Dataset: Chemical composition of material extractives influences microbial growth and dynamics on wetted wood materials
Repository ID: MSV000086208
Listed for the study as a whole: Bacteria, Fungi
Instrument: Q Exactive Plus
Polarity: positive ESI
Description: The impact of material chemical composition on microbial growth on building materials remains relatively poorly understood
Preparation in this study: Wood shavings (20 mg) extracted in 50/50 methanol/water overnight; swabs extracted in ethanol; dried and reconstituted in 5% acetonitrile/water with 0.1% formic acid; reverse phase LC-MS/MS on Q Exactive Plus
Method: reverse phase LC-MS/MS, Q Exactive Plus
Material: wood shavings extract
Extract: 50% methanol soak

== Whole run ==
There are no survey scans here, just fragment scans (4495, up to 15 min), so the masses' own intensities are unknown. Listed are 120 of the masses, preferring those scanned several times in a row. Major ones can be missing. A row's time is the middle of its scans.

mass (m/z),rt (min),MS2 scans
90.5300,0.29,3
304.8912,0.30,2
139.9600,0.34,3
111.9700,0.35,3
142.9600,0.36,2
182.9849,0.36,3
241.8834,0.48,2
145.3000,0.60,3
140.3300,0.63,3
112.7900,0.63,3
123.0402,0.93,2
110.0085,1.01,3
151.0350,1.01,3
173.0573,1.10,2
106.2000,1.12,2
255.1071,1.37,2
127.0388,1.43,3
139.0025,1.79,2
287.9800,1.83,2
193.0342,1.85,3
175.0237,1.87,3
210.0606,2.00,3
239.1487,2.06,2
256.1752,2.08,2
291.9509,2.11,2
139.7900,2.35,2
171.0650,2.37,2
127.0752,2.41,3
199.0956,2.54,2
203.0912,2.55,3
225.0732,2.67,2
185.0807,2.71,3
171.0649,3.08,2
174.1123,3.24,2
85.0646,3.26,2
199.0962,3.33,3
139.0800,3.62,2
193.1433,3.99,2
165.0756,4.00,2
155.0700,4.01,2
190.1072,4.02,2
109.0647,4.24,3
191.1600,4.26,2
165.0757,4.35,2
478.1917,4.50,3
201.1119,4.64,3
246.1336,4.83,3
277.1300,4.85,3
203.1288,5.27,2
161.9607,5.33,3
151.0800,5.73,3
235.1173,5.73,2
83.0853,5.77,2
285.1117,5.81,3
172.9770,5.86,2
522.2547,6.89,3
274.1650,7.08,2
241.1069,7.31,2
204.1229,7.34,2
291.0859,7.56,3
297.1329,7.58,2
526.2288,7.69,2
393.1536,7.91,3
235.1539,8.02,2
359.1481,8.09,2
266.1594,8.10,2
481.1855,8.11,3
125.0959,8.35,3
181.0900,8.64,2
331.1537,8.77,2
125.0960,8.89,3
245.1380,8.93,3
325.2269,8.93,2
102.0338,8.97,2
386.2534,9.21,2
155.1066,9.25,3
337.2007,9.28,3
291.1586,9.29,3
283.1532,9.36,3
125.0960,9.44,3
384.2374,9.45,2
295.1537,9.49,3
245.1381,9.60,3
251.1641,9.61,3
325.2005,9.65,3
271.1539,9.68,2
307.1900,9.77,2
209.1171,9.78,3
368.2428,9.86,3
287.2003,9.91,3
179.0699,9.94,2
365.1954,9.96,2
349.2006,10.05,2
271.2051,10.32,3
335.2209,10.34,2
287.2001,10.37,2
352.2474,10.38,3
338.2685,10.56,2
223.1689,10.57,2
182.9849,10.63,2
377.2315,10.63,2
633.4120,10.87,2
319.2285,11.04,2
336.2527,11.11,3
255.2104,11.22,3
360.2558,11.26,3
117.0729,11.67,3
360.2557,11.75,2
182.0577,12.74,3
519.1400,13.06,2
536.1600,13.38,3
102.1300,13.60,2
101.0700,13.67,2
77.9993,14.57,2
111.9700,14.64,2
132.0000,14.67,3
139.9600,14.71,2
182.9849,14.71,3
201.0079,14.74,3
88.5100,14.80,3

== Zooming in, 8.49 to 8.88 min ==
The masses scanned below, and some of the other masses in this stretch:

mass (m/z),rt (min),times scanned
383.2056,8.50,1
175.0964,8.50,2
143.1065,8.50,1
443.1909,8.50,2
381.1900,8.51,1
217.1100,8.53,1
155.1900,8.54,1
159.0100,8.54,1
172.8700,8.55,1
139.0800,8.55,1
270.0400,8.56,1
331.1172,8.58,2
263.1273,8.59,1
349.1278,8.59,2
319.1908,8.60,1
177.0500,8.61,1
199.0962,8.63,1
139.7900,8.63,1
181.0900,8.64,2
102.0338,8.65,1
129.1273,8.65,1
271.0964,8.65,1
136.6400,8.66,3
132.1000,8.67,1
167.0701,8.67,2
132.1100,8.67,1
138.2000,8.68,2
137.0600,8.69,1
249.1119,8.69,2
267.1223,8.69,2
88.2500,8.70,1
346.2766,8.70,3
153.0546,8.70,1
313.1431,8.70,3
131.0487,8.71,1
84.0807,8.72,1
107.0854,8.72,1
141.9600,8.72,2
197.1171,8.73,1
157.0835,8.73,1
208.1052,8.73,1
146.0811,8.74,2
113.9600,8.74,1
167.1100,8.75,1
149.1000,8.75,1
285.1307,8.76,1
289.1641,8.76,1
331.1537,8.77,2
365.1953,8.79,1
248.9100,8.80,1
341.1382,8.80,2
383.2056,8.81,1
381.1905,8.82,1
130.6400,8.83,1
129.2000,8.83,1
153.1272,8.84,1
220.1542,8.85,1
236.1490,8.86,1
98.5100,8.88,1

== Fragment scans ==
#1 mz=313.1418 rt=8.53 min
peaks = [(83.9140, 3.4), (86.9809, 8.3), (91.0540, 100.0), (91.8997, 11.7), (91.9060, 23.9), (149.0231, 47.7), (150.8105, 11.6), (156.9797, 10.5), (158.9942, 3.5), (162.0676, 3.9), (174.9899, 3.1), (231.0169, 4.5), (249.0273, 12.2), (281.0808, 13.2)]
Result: [M+H]+ of C19H20O4; probably Benzyl butyl phthalate, CCCCOC(=O)c1ccccc1C(=O)OCc1ccccc1 or a near isomer. Confidence 0.75. Likely class: Benzene and substituted derivatives. A better scan would help confirm this.
Peak assignments: 149.0231: C8H5O3+ (loss of C11H16O); 91.0540: C7H7+
Possible structures for C19H20O4 [M+H]+ (probability): Benzyl butyl phthalate, CCCCOC(=O)c1ccccc1C(=O)OCc1ccccc1: 40%; 4-O-benzyl 1-O-butyl benzene-1,4-dicarboxylate, CCCCOC(=O)c1ccc(C(=O)OCc2ccccc2)cc1: 3%; something else: 57%

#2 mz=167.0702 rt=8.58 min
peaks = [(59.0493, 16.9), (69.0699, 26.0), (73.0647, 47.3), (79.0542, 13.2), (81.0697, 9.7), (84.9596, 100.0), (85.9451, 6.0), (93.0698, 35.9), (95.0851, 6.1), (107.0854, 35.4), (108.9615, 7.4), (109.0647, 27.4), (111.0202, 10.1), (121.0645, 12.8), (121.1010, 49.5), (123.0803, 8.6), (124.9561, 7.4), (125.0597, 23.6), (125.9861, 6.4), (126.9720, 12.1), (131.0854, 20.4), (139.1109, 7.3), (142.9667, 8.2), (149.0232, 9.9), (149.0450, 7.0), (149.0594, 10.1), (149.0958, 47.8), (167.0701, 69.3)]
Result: Likely formula C9H10O3 ([M+H]+, ion C9H11O3+).

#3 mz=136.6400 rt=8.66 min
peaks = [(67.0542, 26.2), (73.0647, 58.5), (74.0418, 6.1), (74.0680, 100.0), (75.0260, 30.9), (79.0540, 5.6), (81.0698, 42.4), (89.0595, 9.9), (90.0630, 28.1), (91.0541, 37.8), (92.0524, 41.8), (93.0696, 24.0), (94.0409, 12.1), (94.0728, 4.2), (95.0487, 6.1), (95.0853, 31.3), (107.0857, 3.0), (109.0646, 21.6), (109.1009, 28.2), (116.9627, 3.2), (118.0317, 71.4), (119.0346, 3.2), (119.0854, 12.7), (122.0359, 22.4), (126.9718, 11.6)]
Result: Unknown.

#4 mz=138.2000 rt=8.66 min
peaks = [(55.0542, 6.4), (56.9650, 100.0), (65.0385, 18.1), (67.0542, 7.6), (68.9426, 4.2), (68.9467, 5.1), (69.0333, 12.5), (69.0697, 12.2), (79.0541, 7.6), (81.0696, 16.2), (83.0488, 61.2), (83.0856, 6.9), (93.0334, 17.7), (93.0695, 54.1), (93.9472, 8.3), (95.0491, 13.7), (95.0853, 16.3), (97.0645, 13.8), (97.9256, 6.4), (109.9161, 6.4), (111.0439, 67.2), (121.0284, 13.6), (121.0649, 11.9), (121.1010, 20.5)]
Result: Unknown.

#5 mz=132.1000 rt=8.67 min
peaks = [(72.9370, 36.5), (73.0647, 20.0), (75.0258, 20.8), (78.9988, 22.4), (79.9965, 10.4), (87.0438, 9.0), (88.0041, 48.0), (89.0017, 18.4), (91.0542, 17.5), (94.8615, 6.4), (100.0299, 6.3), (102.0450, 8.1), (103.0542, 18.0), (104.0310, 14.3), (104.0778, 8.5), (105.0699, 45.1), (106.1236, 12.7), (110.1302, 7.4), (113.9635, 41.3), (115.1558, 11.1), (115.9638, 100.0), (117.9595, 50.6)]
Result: Low-mass fragments fit 87.0438 C4H7O2+, 73.0647 C4H9O+.

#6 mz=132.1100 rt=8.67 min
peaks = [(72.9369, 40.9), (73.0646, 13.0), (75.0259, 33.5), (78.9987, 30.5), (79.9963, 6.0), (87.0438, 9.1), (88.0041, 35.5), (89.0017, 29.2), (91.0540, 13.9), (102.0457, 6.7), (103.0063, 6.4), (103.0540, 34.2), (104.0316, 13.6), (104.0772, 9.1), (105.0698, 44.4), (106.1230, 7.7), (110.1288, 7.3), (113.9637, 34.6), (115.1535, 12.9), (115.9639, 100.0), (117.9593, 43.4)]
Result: No annotation.

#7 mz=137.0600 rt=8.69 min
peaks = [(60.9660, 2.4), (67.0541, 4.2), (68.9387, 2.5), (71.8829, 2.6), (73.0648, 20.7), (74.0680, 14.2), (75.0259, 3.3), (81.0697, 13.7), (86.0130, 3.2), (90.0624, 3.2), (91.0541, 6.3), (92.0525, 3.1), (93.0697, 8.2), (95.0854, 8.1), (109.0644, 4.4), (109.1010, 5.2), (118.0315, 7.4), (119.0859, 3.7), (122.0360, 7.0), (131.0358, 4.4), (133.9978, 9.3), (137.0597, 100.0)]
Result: Ion formula C8H9O2+; adduct and structure open.

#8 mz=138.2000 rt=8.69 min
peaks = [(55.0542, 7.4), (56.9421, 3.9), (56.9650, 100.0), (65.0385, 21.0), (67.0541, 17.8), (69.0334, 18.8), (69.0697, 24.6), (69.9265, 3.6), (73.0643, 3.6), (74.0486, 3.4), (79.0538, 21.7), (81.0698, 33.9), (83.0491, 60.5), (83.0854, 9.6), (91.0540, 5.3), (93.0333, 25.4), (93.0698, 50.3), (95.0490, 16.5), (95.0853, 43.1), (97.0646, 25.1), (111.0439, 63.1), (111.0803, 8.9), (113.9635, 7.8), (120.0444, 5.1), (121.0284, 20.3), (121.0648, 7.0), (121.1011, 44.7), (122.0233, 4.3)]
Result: No confident match or formula.

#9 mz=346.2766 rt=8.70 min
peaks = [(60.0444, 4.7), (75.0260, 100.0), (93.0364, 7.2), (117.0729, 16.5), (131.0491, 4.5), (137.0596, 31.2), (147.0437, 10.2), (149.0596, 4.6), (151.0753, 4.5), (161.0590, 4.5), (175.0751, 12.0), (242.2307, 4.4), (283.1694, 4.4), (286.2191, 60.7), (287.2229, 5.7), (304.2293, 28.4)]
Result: Mass differences fit C3H6 to 304.2293. Tentative formulas, best first: C19H40NO2S+ 0.18.

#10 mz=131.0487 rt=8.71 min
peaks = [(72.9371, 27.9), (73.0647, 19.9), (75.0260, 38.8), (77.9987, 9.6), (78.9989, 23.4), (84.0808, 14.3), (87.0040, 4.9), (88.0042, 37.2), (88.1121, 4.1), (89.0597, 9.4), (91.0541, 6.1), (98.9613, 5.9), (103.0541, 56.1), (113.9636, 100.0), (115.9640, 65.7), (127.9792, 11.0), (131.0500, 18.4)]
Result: Mass differences fit CO to 103.0541. Low-mass fragments fit 103.0541 C8H7+, 91.0541 C7H7+, 84.0808 C5H10N+.

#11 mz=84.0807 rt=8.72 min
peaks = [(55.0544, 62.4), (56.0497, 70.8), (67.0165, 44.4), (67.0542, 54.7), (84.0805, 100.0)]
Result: Ion formula C5H10N+; adduct and structure open. Confidence 1.00.
Peak assignments: 84.0805: C5H10N+ (precursor); 67.0542: C5H7+ (loss of NH3); 56.0497: C3H6N+ (loss of C2H4); 55.0544: C4H7+ (loss of CH3N)

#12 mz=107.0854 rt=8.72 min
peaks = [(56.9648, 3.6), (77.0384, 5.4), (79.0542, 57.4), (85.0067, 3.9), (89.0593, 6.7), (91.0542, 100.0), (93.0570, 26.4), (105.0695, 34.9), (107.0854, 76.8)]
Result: Ion formula C8H11+; adduct and structure open. Confidence 1.00.
Peak assignments: 107.0854: C8H11+ (precursor); 91.0542: C7H7+ (loss of CH4); 79.0542: C6H7+ (loss of C2H4); 77.0384: C6H5+ (loss of C2H6)
Possible structures for C8H12O [M+H-H2O]+ (probability): 2,5-dimethylcyclohexa-2,4-dien-1-ol, CC1=CC=C(C)C(O)C1: 7%; 1,5-dimethylcyclohexa-2,4-dien-1-ol, CC1=CC=CC(C)(O)C1: 6%; 1,4-dimethylcyclohexa-2,4-dien-1-ol, CC1=CCC(C)(O)C=C1: 5%; something else: 82%

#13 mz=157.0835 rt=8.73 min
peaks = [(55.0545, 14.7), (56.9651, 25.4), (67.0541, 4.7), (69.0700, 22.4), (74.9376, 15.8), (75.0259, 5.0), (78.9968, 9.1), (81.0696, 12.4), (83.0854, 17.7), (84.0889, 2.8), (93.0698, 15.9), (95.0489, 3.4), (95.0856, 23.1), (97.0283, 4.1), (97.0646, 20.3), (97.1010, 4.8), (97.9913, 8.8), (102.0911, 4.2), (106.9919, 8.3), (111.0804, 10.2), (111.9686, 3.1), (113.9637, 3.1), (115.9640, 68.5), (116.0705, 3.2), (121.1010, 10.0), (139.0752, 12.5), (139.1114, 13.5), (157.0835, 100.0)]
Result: Best ion formula, uncertain: C6H14NaO3+. A better scan would help confirm this.

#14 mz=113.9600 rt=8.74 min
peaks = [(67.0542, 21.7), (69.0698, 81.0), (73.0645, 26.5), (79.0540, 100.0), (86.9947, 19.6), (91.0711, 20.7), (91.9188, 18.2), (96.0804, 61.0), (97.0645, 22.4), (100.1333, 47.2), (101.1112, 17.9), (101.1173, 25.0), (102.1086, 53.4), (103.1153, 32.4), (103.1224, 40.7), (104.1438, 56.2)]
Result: Unassigned.

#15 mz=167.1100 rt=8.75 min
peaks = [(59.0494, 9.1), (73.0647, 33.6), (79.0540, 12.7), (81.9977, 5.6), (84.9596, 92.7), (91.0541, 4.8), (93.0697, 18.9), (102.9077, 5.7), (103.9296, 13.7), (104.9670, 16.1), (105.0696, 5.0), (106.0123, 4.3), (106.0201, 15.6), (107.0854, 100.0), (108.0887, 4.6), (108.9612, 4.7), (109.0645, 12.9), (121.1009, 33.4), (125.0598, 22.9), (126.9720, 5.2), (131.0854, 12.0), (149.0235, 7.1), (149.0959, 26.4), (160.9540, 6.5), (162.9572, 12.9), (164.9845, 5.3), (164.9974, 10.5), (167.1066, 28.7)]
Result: Unknown.

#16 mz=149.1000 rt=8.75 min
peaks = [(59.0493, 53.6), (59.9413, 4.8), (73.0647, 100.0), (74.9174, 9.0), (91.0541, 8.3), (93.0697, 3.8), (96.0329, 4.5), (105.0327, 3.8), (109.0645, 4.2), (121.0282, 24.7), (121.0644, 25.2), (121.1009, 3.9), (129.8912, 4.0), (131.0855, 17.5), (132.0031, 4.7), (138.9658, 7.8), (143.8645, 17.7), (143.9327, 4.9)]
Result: Low-mass fragments fit 73.0647 C4H9O+, 59.0493 C3H7O+.

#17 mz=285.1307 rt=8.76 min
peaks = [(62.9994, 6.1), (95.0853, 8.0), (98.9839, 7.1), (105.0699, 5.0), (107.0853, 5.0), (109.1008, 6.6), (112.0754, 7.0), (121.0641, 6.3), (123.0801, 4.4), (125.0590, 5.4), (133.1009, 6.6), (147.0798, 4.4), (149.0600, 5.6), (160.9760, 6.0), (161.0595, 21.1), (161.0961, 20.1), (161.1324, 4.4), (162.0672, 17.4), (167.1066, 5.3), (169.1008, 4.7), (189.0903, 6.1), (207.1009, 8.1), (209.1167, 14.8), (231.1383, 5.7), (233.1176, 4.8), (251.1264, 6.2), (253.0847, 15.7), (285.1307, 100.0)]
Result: Likely the lipid MG 9:1;O2 (C12H22O6, [M+Na]+). Another ion of the same compound would help confirm this. Confidence 0.71.
Peak assignments: 285.1307: C12H22NaO6+ (precursor); 209.1167: C12H17O3+; 207.1009: C12H15O3+; 189.0903: C12H13O2+; 167.1066: C10H15O2+; 162.0672: C10H10O2+•; 161.0961: C11H13O+; 161.0595: C10H9O2+; 149.0600: C9H9O2+; 147.0798: C10H11O+; 133.1009: C10H13+; 125.0590: C7H9O2+; 123.0801: C8H11O+; 121.0641: C8H9O+; 109.1008: C8H13+ (loss of C4H9NaO6); 107.0853: C8H11+; 105.0699: C8H9+; 95.0853: C7H11+ (loss of C5H11NaO6)

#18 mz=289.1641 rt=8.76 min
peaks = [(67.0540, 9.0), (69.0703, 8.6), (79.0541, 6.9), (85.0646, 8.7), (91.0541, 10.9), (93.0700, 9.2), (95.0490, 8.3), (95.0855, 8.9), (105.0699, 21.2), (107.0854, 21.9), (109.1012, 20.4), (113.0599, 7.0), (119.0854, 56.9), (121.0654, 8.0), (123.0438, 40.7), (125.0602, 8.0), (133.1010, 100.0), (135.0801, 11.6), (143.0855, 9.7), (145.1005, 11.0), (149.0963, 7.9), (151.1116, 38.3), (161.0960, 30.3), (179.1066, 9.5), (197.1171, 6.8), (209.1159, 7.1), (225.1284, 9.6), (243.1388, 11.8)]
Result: Likely formula C14H24O6 ([M+H]+, ion C14H25O6+). Confidence 0.92.
Peak assignments: 197.1171: C11H17O3+ (loss of C3H8O3); 179.1066: C11H15O2+; 161.0960: C11H13O+; 151.1116: C10H15O+ (loss of C4H10O5); 149.0963: C10H13O+; 145.1005: C11H13+; 143.0855: C11H11+; 135.0801: C9H11O+; 133.1010: C10H13+; 125.0602: C7H9O2+ (loss of C7H16O4); 123.0438: C7H7O2+; 121.0654: C8H9O+; 119.0854: C9H11+; 113.0599: C6H9O2+ (loss of C8H16O4); 109.1012: C8H13+ (loss of C6H12O6); 107.0854: C8H11+ (loss of C6H14O6); 105.0699: C8H9+; 95.0855: C7H11+ (loss of C7H14O6); 95.0490: C6H7O+ (loss of C8H18O5); 93.0700: C7H9+ (loss of C7H16O6); 91.0541: C7H7+; 85.0646: C5H9O+; 79.0541: C6H7+; 69.0703: C5H9+; 67.0540: C5H7+

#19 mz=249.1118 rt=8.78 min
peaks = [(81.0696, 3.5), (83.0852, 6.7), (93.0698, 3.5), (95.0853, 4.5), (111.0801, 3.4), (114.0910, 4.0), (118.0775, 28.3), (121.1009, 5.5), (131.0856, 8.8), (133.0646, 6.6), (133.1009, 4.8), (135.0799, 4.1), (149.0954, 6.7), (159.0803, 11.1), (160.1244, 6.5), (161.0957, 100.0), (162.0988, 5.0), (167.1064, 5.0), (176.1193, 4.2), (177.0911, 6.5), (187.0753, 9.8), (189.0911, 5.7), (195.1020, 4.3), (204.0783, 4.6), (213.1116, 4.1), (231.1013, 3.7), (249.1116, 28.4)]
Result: Ion formula C14H17O4+; adduct and structure open. Confidence 0.99.
Peak assignments: 249.1116: C14H17O4+ (precursor); 195.1020: C11H15O3+ (loss of C3H2O); 189.0911: C12H13O2+ (loss of C2H4O2); 187.0753: C12H11O2+ (loss of C2H6O2); 177.0911: C11H13O2+ (loss of C3H4O2); 167.1064: C10H15O2+ (loss of C4H2O2); 161.0957: C11H13O+ (loss of C3H4O3); 159.0803: C11H11O+ (loss of C3H6O3); 149.0954: C10H13O+ (loss of C4H4O3); 135.0799: C9H11O+ (loss of C5H6O3); 133.1009: C10H13+ (loss of C4H4O4); 133.0646: C9H9O+ (loss of C5H8O3); 131.0856: C10H11+ (loss of C4H6O4); 121.1009: C9H13+ (loss of C5H4O4); 118.0775: C9H10+•; 95.0853: C7H11+ (loss of C7H6O4); 83.0852: C6H11+ (loss of C8H6O4)

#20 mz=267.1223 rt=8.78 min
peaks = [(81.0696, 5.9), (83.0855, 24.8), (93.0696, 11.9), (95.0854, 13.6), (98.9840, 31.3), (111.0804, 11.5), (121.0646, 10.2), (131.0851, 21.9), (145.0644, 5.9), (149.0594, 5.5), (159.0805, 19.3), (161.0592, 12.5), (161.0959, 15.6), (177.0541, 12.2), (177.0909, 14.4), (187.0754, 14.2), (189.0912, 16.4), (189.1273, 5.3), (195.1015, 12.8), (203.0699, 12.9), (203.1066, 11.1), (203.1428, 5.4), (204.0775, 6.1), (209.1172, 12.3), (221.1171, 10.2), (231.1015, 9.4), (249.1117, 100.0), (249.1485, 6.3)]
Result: Likely formula C14H18O5 ([M+H]+, ion C14H19O5+). Confidence 0.94.
Peak assignments: 249.1117: C14H17O4+ (loss of H2O); 231.1015: C14H15O3+ (loss of 2 H2O); 221.1171: C13H17O3+ (loss of CH2O2); 209.1172: C12H17O3+ (loss of C2H2O2); 203.1066: C13H15O2+ (loss of CH2O2 + H2O); 203.0699: C12H11O3+; 195.1015: C11H15O3+ (loss of C3H4O2); 189.1273: C13H17O+ (loss of CH2O4); 189.0912: C12H13O2+ (loss of C2H6O3); 187.0754: C12H11O2+; 177.0909: C11H13O2+ (loss of C3H6O3); 177.0541: C10H9O3+ (loss of C4H10O2); 161.0959: C11H13O+ (loss of C3H6O4); 161.0592: C10H9O2+ (loss of C4H10O3); 159.0805: C11H11O+ (loss of C3H8O4); 149.0594: C9H9O2+ (loss of C5H10O3); 145.0644: C10H9O+ (loss of C4H10O4); 131.0851: C10H11+ (loss of C4H8O5); 121.0646: C8H9O+ (loss of C6H10O4); 111.0804: C7H11O+ (loss of C7H8O4); 95.0854: C7H11+ (loss of C7H8O5); 93.0696: C7H9+ (loss of C7H10O5); 83.0855: C6H11+ (loss of C8H8O5); 81.0696: C6H9+ (loss of C8H10O5)

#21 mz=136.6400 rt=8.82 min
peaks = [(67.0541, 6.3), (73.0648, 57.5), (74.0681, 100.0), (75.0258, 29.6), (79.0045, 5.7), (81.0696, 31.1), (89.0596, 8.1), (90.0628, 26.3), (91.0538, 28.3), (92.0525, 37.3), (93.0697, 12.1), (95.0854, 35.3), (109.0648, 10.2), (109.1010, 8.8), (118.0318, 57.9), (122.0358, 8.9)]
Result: No confident match or formula.

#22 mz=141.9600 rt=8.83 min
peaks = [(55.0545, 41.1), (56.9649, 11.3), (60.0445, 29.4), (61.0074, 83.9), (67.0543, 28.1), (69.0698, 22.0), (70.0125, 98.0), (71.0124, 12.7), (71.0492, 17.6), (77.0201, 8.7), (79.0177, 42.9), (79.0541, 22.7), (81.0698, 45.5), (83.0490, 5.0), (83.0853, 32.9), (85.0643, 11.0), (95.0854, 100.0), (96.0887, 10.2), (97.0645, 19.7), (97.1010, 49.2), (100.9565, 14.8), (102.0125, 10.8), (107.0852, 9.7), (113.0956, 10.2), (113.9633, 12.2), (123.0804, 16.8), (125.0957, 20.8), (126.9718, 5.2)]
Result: No annotation.

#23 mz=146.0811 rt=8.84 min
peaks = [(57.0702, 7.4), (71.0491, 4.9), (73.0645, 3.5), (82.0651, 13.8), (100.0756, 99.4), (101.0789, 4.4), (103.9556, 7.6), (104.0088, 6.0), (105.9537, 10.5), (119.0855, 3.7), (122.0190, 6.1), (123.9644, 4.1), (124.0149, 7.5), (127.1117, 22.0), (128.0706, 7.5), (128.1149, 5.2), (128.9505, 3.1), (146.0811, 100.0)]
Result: Likely formula C6H11NO3 ([M+H]+, ion C6H12NO3+). Confidence 0.95.
Peak assignments: 146.0811: C6H12NO3+ (precursor); 128.0706: C6H10NO2+ (loss of H2O); 100.0756: C5H10NO+ (loss of CH2O2); 82.0651: C5H8N+ (loss of CH2O2 + H2O); 71.0491: C4H7O+ (loss of C2H5NO2); 57.0702: C4H9+ (loss of C2H3NO3)
Possible structures for C6H11NO3 [M+H]+ (probability): CN1CC(O)CC1C(=O)O: 5%; O=C(O)C1CCC(O)CN1: 5%; O=C(O)C1CC(O)CCN1: 3%; something else: 87%

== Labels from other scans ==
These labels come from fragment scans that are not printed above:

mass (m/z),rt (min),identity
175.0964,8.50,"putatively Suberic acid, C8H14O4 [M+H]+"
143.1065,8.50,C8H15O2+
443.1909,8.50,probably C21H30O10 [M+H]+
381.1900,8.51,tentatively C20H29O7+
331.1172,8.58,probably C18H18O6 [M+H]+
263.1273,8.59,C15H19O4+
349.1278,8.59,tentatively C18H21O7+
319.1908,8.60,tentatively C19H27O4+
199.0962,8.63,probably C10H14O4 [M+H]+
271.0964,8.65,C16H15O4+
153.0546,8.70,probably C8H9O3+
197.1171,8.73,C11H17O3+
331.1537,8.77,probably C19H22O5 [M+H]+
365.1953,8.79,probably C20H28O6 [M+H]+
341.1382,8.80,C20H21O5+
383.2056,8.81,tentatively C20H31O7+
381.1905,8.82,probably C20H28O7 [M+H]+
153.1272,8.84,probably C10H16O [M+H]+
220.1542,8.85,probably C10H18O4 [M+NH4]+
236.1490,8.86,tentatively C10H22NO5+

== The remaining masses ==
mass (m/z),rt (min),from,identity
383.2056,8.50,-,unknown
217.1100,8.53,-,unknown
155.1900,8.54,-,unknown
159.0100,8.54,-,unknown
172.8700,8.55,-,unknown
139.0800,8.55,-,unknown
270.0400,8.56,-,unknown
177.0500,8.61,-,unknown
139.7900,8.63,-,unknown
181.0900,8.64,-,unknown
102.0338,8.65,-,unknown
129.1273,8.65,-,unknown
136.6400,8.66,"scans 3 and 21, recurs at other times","unknown (perhaps background, or a peak's tail)"
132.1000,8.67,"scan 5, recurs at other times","unknown (perhaps background, or a peak's tail)"
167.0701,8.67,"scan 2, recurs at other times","probably C9H10O3 [M+H]+ (perhaps background, or a peak's tail)"
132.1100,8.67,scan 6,unknown
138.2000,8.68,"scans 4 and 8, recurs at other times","unknown (perhaps background, or a peak's tail)"
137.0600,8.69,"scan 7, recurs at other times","probably C8H9O2+ (perhaps background, or a peak's tail)"
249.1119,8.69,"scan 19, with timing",probably [M+H-H2O]+ of the molecule that gives 267.1223 (C14H18O5)
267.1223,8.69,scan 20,probably C14H18O5 [M+H]+
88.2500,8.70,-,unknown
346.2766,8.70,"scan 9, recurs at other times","unknown (perhaps background, or a peak's tail)"
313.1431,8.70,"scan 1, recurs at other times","likely Benzyl butyl phthalate or an isomer, C19H20O4 [M+H]+, usually a lab contaminant (perhaps background, or a peak's tail)"
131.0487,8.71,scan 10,unknown
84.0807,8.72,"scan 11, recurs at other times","C5H10N+ (perhaps background, or a peak's tail)"
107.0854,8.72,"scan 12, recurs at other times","C8H11+ (perhaps background, or a peak's tail)"
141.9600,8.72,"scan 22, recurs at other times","unknown (perhaps background, or a peak's tail)"
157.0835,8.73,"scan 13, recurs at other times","tentatively C6H14NaO3+ (perhaps background, or a peak's tail)"
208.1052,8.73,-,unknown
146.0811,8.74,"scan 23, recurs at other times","probably C6H11NO3 [M+H]+ (perhaps background, or a peak's tail)"
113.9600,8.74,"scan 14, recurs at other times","unknown (perhaps background, or a peak's tail)"
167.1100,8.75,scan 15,unknown
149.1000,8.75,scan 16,unknown
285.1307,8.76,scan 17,"likely MG 9:1;O2, C12H22O6 [M+Na]+"
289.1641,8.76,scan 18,probably C14H24O6 [M+H]+
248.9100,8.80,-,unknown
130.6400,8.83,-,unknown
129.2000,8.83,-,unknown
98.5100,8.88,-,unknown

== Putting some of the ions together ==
- At 8.69 min, 2 masses probably come from one molecule, C14H18O5: 267.1223 [M+H]+ and 249.1119 [M+H-H2O]+.